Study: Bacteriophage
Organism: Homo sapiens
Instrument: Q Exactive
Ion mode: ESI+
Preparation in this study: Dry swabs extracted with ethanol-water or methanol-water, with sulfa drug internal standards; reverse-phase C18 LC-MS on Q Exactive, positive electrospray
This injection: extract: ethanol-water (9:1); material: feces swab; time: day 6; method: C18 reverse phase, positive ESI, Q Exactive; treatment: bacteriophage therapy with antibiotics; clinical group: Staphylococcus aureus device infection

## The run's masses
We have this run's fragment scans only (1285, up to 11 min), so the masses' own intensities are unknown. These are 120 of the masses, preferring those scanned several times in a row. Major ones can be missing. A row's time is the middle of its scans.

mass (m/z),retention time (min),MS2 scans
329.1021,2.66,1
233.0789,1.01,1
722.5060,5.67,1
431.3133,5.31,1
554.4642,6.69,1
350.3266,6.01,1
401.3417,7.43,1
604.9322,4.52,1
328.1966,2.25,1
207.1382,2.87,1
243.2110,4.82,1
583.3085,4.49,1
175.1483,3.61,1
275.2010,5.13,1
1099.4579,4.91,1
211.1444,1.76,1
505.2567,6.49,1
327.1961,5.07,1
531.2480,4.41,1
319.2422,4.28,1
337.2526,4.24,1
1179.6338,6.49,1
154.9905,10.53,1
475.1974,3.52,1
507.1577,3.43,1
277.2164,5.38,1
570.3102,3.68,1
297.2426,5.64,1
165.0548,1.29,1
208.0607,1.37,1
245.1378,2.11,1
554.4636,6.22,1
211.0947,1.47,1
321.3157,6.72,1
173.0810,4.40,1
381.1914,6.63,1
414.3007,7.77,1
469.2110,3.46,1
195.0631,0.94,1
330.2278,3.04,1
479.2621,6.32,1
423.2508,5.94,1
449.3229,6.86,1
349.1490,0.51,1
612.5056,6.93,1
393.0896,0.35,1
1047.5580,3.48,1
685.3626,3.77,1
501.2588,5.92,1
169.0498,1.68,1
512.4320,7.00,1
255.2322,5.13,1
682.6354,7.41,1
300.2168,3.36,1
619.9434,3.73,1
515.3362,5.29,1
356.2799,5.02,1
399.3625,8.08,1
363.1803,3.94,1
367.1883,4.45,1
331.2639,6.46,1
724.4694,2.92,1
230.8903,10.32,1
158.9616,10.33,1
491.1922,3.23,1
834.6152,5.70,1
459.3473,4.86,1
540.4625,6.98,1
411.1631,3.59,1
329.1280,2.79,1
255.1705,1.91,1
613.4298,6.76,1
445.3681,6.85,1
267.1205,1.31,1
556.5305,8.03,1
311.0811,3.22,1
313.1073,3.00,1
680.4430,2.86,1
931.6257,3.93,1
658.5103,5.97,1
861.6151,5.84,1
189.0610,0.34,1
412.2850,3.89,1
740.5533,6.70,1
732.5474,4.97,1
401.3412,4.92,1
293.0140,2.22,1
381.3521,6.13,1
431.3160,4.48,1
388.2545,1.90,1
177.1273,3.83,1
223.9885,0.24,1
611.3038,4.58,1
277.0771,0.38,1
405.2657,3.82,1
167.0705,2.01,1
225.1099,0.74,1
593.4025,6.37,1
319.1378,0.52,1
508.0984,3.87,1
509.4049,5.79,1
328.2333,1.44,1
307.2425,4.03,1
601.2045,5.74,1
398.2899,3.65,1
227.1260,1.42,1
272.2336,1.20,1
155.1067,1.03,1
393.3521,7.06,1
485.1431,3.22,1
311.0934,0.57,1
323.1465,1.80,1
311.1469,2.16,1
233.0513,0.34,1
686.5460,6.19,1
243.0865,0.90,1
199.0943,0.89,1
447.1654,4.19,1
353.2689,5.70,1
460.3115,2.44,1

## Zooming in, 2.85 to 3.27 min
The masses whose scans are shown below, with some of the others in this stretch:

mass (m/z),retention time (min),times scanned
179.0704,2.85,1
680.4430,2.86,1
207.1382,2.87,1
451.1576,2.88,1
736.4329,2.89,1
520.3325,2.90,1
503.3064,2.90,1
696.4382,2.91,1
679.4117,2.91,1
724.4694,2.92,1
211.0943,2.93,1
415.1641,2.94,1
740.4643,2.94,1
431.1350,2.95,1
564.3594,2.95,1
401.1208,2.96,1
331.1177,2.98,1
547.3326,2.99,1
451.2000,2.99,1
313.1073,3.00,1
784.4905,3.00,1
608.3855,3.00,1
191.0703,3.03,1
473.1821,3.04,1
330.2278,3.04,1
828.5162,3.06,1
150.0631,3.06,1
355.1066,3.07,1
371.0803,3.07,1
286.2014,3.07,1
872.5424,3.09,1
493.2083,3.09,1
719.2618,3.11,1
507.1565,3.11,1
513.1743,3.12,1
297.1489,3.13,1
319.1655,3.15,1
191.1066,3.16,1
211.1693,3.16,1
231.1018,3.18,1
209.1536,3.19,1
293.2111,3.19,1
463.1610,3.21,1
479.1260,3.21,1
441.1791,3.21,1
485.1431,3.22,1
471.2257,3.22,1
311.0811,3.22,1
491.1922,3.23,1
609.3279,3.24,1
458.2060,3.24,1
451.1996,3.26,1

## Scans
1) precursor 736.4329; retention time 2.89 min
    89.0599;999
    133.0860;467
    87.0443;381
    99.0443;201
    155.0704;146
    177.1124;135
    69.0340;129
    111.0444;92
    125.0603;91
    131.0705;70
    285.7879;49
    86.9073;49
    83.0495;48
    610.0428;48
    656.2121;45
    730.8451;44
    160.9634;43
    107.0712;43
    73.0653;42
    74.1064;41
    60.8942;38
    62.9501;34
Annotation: C32H66NO17+; most likely C32H62O17 as [M+NH4]+. No structure assigned. Confidence 0.85.
Peaks:
- 177.1124 C8H17O4+
- 155.0704 C8H11O3+
- 133.0860 C6H13O3+
- 131.0705 C6H11O3+
- 125.0603 C7H9O2+
- 111.0444 C6H7O2+
- 107.0712 C4H11O3+
- 99.0443 C5H7O2+
- 89.0599 C4H9O2+
- 87.0443 C4H7O2+
- 83.0495 C5H7O+
- 73.0653 C4H9O+
- 69.0340 C4H5O+
Possible structures for C32H62O17 [M+NH4]+ (probability):
- OCCOCCOCCOCCOCCOCCOCCOC1COC2C(OCCOCCOCCOCCOCCOCCO)COC12 (in silico): 0.12
- other: 0.88

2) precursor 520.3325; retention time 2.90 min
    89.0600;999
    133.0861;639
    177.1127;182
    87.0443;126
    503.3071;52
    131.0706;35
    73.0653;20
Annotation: [M+NH4]+, C22H46O12, OCCOCCOCCOCCOCCOCCOCCOCCOCCOCCOCCO, undecaethylene glycol [level 2]. Compound class: Organooxygen compounds.
Peaks:
- 503.3071 C22H47O12+
- 177.1127 C8H17O4+ from *CCOCCOCCOCCO
- 133.0861 C6H13O3+ from *CCOCCOCCO
- 131.0706 C6H11O3+
- 89.0600 C4H9O2+ from *CCOCCO
- 87.0443 C4H7O2+
- 73.0653 C4H9O+

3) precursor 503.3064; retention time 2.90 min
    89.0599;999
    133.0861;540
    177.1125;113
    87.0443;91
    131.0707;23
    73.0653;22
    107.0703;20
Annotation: Comes out with scan 2, and together they fit one molecule, C22H46O12, as [M+NH4]+ there and [M+H]+ here. undecaethylene glycol, C22H46O12, [M+H]+, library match (level 2). SMILES OCCOCCOCCOCCOCCOCCOCCOCCOCCOCCOCCO. Compound class: Organic oxygen compounds / Organooxygen compounds.
Peaks:
- 177.1125 C8H17O4+ from *CCOCCOCCOCCO
- 133.0861 C6H13O3+ from *CCOCCOCCO
- 131.0707 C6H11O3+
- 107.0703 C4H11O3+ from *OCCOCCO
- 89.0599 C4H9O2+ from *CCOCCO
- 87.0443 C4H7O2+

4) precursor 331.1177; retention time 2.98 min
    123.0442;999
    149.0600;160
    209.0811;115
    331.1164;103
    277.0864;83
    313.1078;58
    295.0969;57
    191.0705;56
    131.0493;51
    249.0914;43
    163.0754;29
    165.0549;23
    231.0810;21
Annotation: Tentatively 3,4-bis[(3,4-dihydroxyphenyl)methyl]oxolan-2-one, O=C1OCC(Cc2ccc(O)c(O)c2)C1Cc1ccc(O)c(O)c1 (C18H18O6, [M+H]+). Confidence 0.54. Class: Furanoid lignans.
Peaks:
- 331.1164 C18H19O6+ precursor
- 313.1078 C18H17O5+
- 295.0969 C18H15O4+
- 277.0864 C18H13O3+
- 249.0914 C17H13O2+
- 209.0811 C11H13O4+
- 191.0705 C11H11O3+
- 149.0600 C9H9O2+
- 131.0493 C9H7O+
- 123.0442 C7H7O2+
Possible structures for C18H18O6 [M+H]+ (probability):
- 3,4-bis[(3,4-dihydroxyphenyl)methyl]oxolan-2-one, O=C1OCC(Cc2ccc(O)c(O)c2)C1Cc1ccc(O)c(O)c1: 0.54
- 4,4-bis[(3,4-dihydroxyphenyl)methyl]oxolan-2-one, O=C1CC(Cc2ccc(O)c(O)c2)(Cc2ccc(O)c(O)c2)CO1: 0.06
- other: 0.40

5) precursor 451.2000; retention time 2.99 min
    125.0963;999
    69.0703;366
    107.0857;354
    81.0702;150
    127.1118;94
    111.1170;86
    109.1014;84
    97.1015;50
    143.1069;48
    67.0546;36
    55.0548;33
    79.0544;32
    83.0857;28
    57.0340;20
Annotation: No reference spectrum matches. Tentative formulas, best first: C20H35O9S+ 0.26. Small ions: 127.1118 C8H15O+, 125.0963 C8H13O+, 111.1170 C8H15+, 109.1014 C8H13+, 107.0857 C8H11+, 97.1015 C7H13+, 81.0702 C6H9+, 69.0703 C5H9+.

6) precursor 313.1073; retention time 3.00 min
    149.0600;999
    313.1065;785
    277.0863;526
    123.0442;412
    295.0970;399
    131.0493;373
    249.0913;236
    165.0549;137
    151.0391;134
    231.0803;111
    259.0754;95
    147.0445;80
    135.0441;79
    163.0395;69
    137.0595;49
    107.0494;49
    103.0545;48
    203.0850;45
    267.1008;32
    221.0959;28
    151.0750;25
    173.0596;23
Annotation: Elutes with scan 4, and together they fit one molecule, C18H18O6, as [M+H]+ there and [M+H-H2O]+ here. So this ion is probably C18H17O5+.
Peaks:
- 313.1065 C18H17O5+ precursor
- 295.0970 C18H15O4+
- 277.0863 C18H13O3+
- 259.0754 C18H11O2+
- 249.0913 C17H13O2+
- 231.0803 C17H11O+
- 203.0850 C16H11+
- 165.0549 C9H9O3+
- 163.0395 C9H7O3+
- 151.0391 C8H7O3+
- 149.0600 C9H9O2+
- 147.0445 C9H7O2+
- 137.0595 C8H9O2+
- 135.0441 C8H7O2+
- 131.0493 C9H7O+
- 123.0442 C7H7O2+
- 107.0494 C7H7O+
- 103.0545 C8H7+

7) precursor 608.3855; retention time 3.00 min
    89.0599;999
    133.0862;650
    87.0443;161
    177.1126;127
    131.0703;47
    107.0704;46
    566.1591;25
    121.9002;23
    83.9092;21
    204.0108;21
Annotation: HO-PEG13-OH, OCCOCCOCCOCCOCCOCCOCCOCCOCCOCCOCCOCCOCCO; C26H54O14, [M+NH4]+. No standard was run. Confidence 0.97. Class: Organooxygen compounds.
Peaks:
- 177.1126 C8H17O4+ from *CCOCCOCCOCCO
- 133.0862 C6H13O3+ from *CCOCCOCCO
- 131.0703 C6H11O3+
- 107.0704 C4H11O3+ from *OCCOCCO
- 89.0599 C4H9O2+ from *CCOCCO
- 87.0443 C4H7O2+
Possible structures for C26H54O14 [M+NH4]+ (probability):
- HO-PEG13-OH, OCCOCCOCCOCCOCCOCCOCCOCCOCCOCCOCCOCCOCCO: 0.97
- other: 0.03

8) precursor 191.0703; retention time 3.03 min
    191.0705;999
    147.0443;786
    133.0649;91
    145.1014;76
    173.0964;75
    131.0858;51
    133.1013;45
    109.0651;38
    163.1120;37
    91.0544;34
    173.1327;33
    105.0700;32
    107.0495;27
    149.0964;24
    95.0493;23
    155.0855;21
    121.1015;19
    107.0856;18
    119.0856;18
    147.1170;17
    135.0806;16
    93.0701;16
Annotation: The ion is C11H11O3+. Confidence 1.00.
Peaks:
- 191.0705 C11H11O3+ precursor
- 147.0443 C9H7O2+
- 133.0649 C9H9O+
- 109.0651 C7H9O+
- 105.0700 C8H9+
- 91.0544 C7H7+

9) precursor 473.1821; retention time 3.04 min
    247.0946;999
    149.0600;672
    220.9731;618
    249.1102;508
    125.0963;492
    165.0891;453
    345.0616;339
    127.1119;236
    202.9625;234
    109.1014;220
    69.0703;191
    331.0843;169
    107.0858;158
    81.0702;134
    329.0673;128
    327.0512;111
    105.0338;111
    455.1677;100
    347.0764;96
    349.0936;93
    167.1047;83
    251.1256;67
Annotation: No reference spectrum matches. Tentative formulas, best first: C23H31ClN2NaO5+ 0.13. Small ions: 127.1119 C8H15O+, 125.0963 C8H13O+, 109.1014 C8H13+, 107.0858 C8H11+, 81.0702 C6H9+, 69.0703 C5H9+.

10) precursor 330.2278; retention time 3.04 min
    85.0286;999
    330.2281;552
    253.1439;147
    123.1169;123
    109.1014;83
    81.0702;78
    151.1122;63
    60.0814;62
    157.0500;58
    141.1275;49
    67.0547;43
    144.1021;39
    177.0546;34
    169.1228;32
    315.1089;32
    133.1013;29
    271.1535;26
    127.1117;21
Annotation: CAR 10:1;O, C17H31NO5, [M+H]+; acylcarnitine by its class-specific fragments. The places of the oxygens and of any double bond are not determined.
Peaks:
- 330.2281 C17H32NO5+ precursor
- 253.1439 C14H21O4+
- 157.0500 C7H9O4+
- 151.1122 C10H15O+
- 141.1275 C9H17O+
- 123.1169 C9H15+
- 109.1014 C8H13+
- 85.0286 C4H5O2+
- 81.0702 C6H9+
- 67.0547 C5H7+
- 60.0814 C3H10N+

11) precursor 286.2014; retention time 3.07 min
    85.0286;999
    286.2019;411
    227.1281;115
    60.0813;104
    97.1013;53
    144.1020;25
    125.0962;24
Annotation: The ion is C15H28NO4+. Confidence 1.00. Class: Fatty Acyls.
Peaks:
- 286.2019 C15H28NO4+ precursor
- 227.1281 C12H19O4+
- 97.1013 C7H13+
- 85.0286 C4H5O2+
- 60.0813 C3H10N+

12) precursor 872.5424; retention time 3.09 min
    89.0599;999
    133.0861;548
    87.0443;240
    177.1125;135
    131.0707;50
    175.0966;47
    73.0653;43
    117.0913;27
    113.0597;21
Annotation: Likely OCCOCCOCCOCCOCCOCCOCCOCCOCCOCCOCCOCCOCCOCCOCCOCCOCCOCCOCCO (C38H78O20, [M+NH4]+). Confidence 0.73. Class: Organooxygen compounds.
Peaks:
- 177.1125 C8H17O4+ from *CCOCCOCCOCCO
- 175.0966 C8H15O4+
- 133.0861 C6H13O3+ from *CCOCCOCCO
- 131.0707 C6H11O3+
- 89.0599 C4H9O2+ from *CCOCCO
- 87.0443 C4H7O2+
- 73.0653 C4H9O+
Possible structures for C38H78O20 [M+NH4]+ (probability):
- OCCOCCOCCOCCOCCOCCOCCOCCOCCOCCOCCOCCOCCOCCOCCOCCOCCOCCOCCO: 0.73
- other: 0.27

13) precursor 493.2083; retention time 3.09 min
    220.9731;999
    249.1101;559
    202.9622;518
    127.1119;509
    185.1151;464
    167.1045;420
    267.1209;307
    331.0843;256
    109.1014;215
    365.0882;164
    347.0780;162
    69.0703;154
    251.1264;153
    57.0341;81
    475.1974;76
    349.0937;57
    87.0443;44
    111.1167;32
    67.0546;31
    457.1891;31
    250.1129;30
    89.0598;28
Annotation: C20H38NaO10S+; most likely C20H38O10S as [M+Na]+. No structure assigned. Confidence 0.72.
Peaks:
- 475.1974 C20H36NaO9S+
- 365.0882 C12H22NaO9S+
- 349.0937 C12H22NaO8S+
- 347.0780 C12H20NaO8S+
- 251.1264 C12H20NaO4+
- 220.9731 C4H6NaO7S+
- 202.9622 C4H4NaO6S+
- 185.1151 C8H18NaO3+
- 167.1045 C8H16NaO2+
- 127.1119 C8H15O+
- 109.1014 C8H13+
- 87.0443 C4H7O2+
- 69.0703 C5H9+
- 57.0341 C3H5O+

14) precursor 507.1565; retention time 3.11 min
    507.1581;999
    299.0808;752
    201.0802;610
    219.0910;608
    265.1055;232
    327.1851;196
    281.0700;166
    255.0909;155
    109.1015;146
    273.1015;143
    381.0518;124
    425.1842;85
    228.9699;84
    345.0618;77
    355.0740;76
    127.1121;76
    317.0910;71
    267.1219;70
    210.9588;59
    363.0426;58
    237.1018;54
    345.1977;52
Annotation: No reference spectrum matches. No confident formula. Small ions: 127.1121 C8H15O+, 109.1015 C8H13+.

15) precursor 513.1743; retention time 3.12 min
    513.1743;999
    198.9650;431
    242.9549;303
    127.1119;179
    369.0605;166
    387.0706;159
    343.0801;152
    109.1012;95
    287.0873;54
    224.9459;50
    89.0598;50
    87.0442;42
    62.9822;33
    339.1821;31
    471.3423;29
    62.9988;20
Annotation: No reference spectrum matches. No confident formula. Small ions: 127.1119 C8H15O+, 109.1012 C8H13+, 89.0598 C4H9O2+, 87.0442 C4H7O2+.

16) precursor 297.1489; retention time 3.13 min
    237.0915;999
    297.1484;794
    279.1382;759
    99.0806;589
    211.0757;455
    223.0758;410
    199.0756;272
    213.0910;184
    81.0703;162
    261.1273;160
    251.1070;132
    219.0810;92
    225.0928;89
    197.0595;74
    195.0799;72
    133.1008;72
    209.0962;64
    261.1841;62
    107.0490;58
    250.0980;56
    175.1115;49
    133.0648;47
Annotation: The ion is C19H21O3+. Confidence 1.00.
Peaks:
- 297.1484 C19H21O3+ precursor
- 279.1382 C19H19O2+
- 261.1273 C19H17O+
- 251.1070 C17H15O2+
- 237.0915 C16H13O2+
- 223.0758 C15H11O2+
- 219.0810 C16H11O+
- 213.0910 C14H13O2+
- 211.0757 C14H11O2+
- 209.0962 C15H13O+
- 199.0756 C13H11O2+
- 197.0595 C13H9O2+
- 195.0799 C14H11O+
- 175.1115 C12H15O+
- 133.1008 C10H13+
- 133.0648 C9H9O+
- 107.0490 C7H7O+
- 99.0806 C6H11O+
- 81.0703 C6H9+

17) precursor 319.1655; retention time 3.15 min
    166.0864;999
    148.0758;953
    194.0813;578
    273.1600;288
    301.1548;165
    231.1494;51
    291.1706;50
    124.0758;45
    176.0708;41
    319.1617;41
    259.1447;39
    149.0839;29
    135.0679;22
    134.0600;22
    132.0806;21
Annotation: C17H23N2O4+; most likely C17H22N2O4 as [M+H]+. No structure assigned. Confidence 0.96.
Peaks:
- 301.1548 C17H21N2O3+
- 291.1706 C16H23N2O3+
- 273.1600 C16H21N2O2+
- 231.1494 C14H19N2O+
- 194.0813 C10H12NO3+
- 176.0708 C10H10NO2+
- 166.0864 C9H12NO2+
- 148.0758 C9H10NO+
- 124.0758 C7H10NO+

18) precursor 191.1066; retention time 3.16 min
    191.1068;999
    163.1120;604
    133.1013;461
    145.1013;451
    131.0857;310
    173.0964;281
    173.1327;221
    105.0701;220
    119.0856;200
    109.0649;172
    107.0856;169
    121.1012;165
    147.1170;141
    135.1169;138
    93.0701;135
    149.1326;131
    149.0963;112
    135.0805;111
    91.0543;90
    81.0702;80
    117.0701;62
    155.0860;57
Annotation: The ion is C12H15O2+. Confidence 1.00.
Peaks:
- 191.1068 C12H15O2+ precursor
- 173.0964 C12H13O+
- 163.1120 C11H15O+
- 155.0860 C12H11+
- 149.0963 C10H13O+
- 147.1170 C11H15+
- 145.1013 C11H13+
- 135.1169 C10H15+
- 135.0805 C9H11O+
- 133.1013 C10H13+
- 131.0857 C10H11+
- 121.1012 C9H13+
- 119.0856 C9H11+
- 117.0701 C9H9+
- 109.0649 C7H9O+
- 107.0856 C8H11+
- 105.0701 C8H9+
- 93.0701 C7H9+
- 91.0543 C7H7+
- 81.0702 C6H9+

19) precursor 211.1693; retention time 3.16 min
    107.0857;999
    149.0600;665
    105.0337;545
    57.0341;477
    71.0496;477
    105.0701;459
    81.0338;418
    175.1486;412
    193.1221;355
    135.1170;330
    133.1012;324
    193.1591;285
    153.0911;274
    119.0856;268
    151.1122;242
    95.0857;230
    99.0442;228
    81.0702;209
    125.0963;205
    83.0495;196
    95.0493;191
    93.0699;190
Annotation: C13H23O2+; most likely C13H22O2 as [M+H]+. No structure assigned. Confidence 0.89.
Peaks:
- 193.1591 C13H21O+
- 175.1486 C13H19+
- 153.0911 C9H13O2+
- 151.1122 C10H15O+
- 135.1170 C10H15+
- 133.1012 C10H13+
- 125.0963 C8H13O+
- 107.0857 C8H11+
- 105.0701 C8H9+
- 99.0442 C5H7O2+
- 95.0857 C7H11+
- 95.0493 C6H7O+
- 93.0699 C7H9+
- 83.0495 C5H7O+
- 81.0702 C6H9+
- 81.0338 C5H5O+
- 71.0496 C4H7O+
- 57.0341 C3H5O+

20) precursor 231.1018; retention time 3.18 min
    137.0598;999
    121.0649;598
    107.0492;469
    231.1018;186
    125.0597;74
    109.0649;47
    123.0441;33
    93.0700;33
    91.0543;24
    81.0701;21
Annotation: The ion is C14H15O3+. Confidence 1.00. Class: Stilbenes.
Peaks:
- 231.1018 C14H15O3+ precursor
- 137.0598 C8H9O2+
- 125.0597 C7H9O2+
- 121.0649 C8H9O+
- 109.0649 C7H9O+
- 107.0492 C7H7O+

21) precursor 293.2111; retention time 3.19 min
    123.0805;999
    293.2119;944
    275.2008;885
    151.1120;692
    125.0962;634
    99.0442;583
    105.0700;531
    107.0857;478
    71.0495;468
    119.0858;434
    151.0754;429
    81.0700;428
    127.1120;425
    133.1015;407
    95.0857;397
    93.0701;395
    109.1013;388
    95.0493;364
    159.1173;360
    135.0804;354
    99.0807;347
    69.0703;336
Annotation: The ion is C18H29O3+. Confidence 1.00. Class: Fatty Acyls.
Peaks:
- 293.2119 C18H29O3+ precursor
- 275.2008 C18H27O2+
- 159.1173 C12H15+
- 151.1120 C10H15O+
- 151.0754 C9H11O2+
- 135.0804 C9H11O+
- 133.1015 C10H13+
- 127.1120 C8H15O+
- 125.0962 C8H13O+
- 123.0805 C8H11O+
- 119.0858 C9H11+
- 109.1013 C8H13+
- 107.0857 C8H11+
- 105.0700 C8H9+
- 99.0807 C6H11O+
- 99.0442 C5H7O2+
- 95.0857 C7H11+
- 95.0493 C6H7O+
- 93.0701 C7H9+
- 81.0700 C6H9+
- 71.0495 C4H7O+
- 69.0703 C5H9+

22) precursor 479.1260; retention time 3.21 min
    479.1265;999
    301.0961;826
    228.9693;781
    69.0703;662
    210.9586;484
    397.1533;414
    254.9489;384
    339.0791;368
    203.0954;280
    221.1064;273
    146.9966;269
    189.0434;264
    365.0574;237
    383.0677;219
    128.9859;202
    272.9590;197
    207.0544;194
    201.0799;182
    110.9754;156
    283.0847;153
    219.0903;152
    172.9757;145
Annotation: Likely metal adduct ion. Confidence 0.57.

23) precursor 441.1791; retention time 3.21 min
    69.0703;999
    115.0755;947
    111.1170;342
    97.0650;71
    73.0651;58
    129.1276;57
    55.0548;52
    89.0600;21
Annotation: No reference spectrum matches. Tentative formulas, best first: C21H30ClN2O6+ 0.17. Small ions: 129.1276 C8H17O+, 115.0755 C6H11O2+, 111.1170 C8H15+, 97.0650 C6H9O+, 73.0651 C4H9O+, 69.0703 C5H9+, 55.0548 C4H7+.

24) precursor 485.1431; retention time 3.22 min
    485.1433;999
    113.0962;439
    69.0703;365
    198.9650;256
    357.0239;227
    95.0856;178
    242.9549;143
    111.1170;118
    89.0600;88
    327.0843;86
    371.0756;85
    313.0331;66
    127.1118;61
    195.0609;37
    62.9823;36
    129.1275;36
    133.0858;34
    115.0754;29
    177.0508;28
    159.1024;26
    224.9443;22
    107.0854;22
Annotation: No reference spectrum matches. No confident formula. Small ions: 133.0858 C6H13O3+, 129.1275 C8H17O+, 127.1118 C8H15O+, 115.0754 C6H11O2+, 113.0962 C7H13O+, 111.1170 C8H15+, 95.0856 C7H11+, 89.0600 C4H9O2+, 69.0703 C5H9+. Commonly read as 89.0600 (polyethylene glycol unit), though other structures fit.

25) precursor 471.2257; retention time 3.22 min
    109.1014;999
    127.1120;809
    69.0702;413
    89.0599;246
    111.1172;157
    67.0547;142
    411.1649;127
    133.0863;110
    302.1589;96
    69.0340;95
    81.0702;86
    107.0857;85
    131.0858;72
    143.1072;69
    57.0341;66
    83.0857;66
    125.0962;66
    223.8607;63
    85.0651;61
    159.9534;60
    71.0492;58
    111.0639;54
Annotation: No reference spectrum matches. No confident formula. Small ions: 143.1072 C8H15O2+, 133.0863 C6H13O3+, 131.0858 C10H11+, 127.1120 C8H15O+, 125.0962 C8H13O+, 111.1172 C8H15+, 109.1014 C8H13+, 107.0857 C8H11+, 89.0599 C4H9O2+, 85.0651 C5H9O+, 83.0857 C6H11+, 81.0702 C6H9+, 71.0492 C4H7O+, 69.0702 C5H9+, 69.0340 C4H5O+, 67.0547 C5H7+. Commonly read as 89.0599 (polyethylene glycol unit), though other structures fit.

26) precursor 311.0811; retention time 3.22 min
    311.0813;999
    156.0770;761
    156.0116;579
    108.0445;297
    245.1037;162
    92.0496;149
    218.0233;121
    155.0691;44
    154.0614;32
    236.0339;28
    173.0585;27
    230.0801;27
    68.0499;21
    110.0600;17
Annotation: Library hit: Sulfadimethoxine; C12H14N4O4S; [M+H]+; COc1cc(NS(=O)(=O)c2ccc(N)cc2)nc(OC)n1. Compound class: Benzene and substituted derivatives.
Peaks:
- 311.0813 C12H15N4O4S+ precursor
- 245.1037 C12H13N4O2+
- 218.0233 C6H8N3O4S+ from *S(=O)(=O)Nc1cc(OC)nc(OC)n1
- 156.0770 C6H10N3O2+ from *Nc1cc(OC)nc(OC)n1
- 156.0116 C6H6NO2S+ from *S(=O)(=O)c1ccc(N)cc1
- 154.0614 C6H8N3O2+ from *Nc1cc(OC)nc(OC)n1
- 110.0600 C6H8NO+
- 108.0445 C6H6NO+
- 92.0496 C6H6N+ from *c1ccc(N)cc1

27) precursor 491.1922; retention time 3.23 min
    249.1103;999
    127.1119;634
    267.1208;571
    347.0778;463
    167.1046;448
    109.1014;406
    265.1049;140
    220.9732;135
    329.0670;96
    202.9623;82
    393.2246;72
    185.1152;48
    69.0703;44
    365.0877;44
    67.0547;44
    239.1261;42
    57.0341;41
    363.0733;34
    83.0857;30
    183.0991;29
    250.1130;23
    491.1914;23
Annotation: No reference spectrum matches. No confident formula. Small ions: 127.1119 C8H15O+, 109.1014 C8H13+.

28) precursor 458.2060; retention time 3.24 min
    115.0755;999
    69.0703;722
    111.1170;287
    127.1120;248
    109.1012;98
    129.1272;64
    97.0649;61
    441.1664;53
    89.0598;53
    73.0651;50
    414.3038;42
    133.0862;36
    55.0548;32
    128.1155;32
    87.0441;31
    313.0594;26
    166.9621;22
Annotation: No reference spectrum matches. Tentative formulas, best first: C18H36NO10S+ 0.22. Small ions: 129.1272 C8H17O+, 127.1120 C8H15O+, 115.0755 C6H11O2+, 111.1170 C8H15+, 109.1012 C8H13+, 97.0649 C6H9O+, 89.0598 C4H9O2+, 73.0651 C4H9O+, 69.0703 C5H9+.

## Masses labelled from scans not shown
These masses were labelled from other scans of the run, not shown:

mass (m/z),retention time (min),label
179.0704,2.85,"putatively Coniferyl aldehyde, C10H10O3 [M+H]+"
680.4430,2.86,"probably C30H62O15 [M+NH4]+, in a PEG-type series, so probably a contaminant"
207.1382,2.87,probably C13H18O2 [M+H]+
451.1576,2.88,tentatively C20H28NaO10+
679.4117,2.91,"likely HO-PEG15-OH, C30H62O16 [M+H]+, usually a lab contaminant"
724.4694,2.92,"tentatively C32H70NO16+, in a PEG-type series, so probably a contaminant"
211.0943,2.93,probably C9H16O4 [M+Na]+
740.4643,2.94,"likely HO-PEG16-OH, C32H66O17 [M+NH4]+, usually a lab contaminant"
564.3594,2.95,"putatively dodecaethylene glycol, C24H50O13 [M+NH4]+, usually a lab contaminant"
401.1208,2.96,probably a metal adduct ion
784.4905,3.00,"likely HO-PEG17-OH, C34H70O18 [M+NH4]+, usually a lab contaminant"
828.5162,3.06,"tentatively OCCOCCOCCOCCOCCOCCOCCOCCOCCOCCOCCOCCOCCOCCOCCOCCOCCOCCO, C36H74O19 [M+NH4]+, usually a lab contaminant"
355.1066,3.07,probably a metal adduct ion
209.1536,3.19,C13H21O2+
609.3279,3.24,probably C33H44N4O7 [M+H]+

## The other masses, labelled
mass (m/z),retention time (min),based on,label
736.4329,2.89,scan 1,"probably C32H62O17 [M+NH4]+, in a PEG-type series, so probably a contaminant"
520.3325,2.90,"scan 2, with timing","probably [M+NH4]+ of the molecule that gives 503.3064 (putatively undecaethylene glycol), usually a lab contaminant"
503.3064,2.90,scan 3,"putatively undecaethylene glycol, C22H46O12 [M+H]+, usually a lab contaminant"
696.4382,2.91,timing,"probably [M+NH4]+ of the molecule that gives 679.4117 (likely HO-PEG15-OH), usually a lab contaminant"
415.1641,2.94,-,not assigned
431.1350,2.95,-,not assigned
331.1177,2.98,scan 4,"tentatively 3,4-bis[(3,4-dihydroxyphenyl)methyl]oxolan-2-one, C18H18O6 [M+H]+"
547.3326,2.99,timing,"probably [M+H]+ of the molecule that gives 564.3594 (putatively dodecaethylene glycol), usually a lab contaminant"
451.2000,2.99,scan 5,not assigned
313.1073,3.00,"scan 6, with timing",probably [M+H-H2O]+ of the molecule that gives 331.1177 (C18H18O6)
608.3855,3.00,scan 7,"HO-PEG13-OH, C26H54O14 [M+NH4]+, usually a lab contaminant"
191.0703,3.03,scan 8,C11H11O3+
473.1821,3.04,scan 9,not assigned
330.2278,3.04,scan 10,"CAR 10:1;O, C17H31NO5 [M+H]+"
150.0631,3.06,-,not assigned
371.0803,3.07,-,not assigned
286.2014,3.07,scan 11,C15H28NO4+
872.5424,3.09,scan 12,"likely OCCOCCOCCOCCOCCOCCOCCOCCOCCOCCOCCOCCOCCOCCOCCOCCOCCOCCOCCO, C38H78O20 [M+NH4]+, usually a lab contaminant"
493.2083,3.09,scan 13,probably C20H38O10S [M+Na]+
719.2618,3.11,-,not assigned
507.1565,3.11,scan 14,not assigned
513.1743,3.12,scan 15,not assigned
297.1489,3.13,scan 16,C19H21O3+
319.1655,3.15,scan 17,probably C17H22N2O4 [M+H]+
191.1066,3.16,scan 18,C12H15O2+
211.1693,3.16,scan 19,probably C13H22O2 [M+H]+
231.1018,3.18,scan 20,C14H15O3+
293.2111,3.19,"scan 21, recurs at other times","C18H29O3+ (perhaps background, or a peak's tail)"
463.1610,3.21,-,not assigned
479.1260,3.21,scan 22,probably a metal adduct ion
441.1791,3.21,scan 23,not assigned
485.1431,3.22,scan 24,not assigned
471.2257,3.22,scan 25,not assigned
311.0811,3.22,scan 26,"putatively Sulfadimethoxine, C12H14N4O4S [M+H]+, often an added standard"
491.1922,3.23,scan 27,not assigned
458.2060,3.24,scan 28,not assigned
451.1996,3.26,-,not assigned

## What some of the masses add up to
- At 2.90 min, 2 masses probably come from one molecule, putatively undecaethylene glycol (C22H46O12), usually a lab contaminant: 503.3064 [M+H]+ and 520.3325 [M+NH4]+.
- At 2.91 min, 2 masses probably come from one molecule, likely HO-PEG15-OH (C30H62O16), usually a lab contaminant: 679.4117 [M+H]+ and 696.4382 [M+NH4]+.
- At 2.95 min, 2 masses probably come from one molecule, putatively dodecaethylene glycol (C24H50O13), usually a lab contaminant: 564.3594 [M+NH4]+ and 547.3326 [M+H]+.
- At 2.98 min, 2 masses probably come from one molecule, tentatively 3,4-bis[(3,4-dihydroxyphenyl)methyl]oxolan-2-one (C18H18O6): 331.1177 [M+H]+ and 313.1073 [M+H-H2O]+.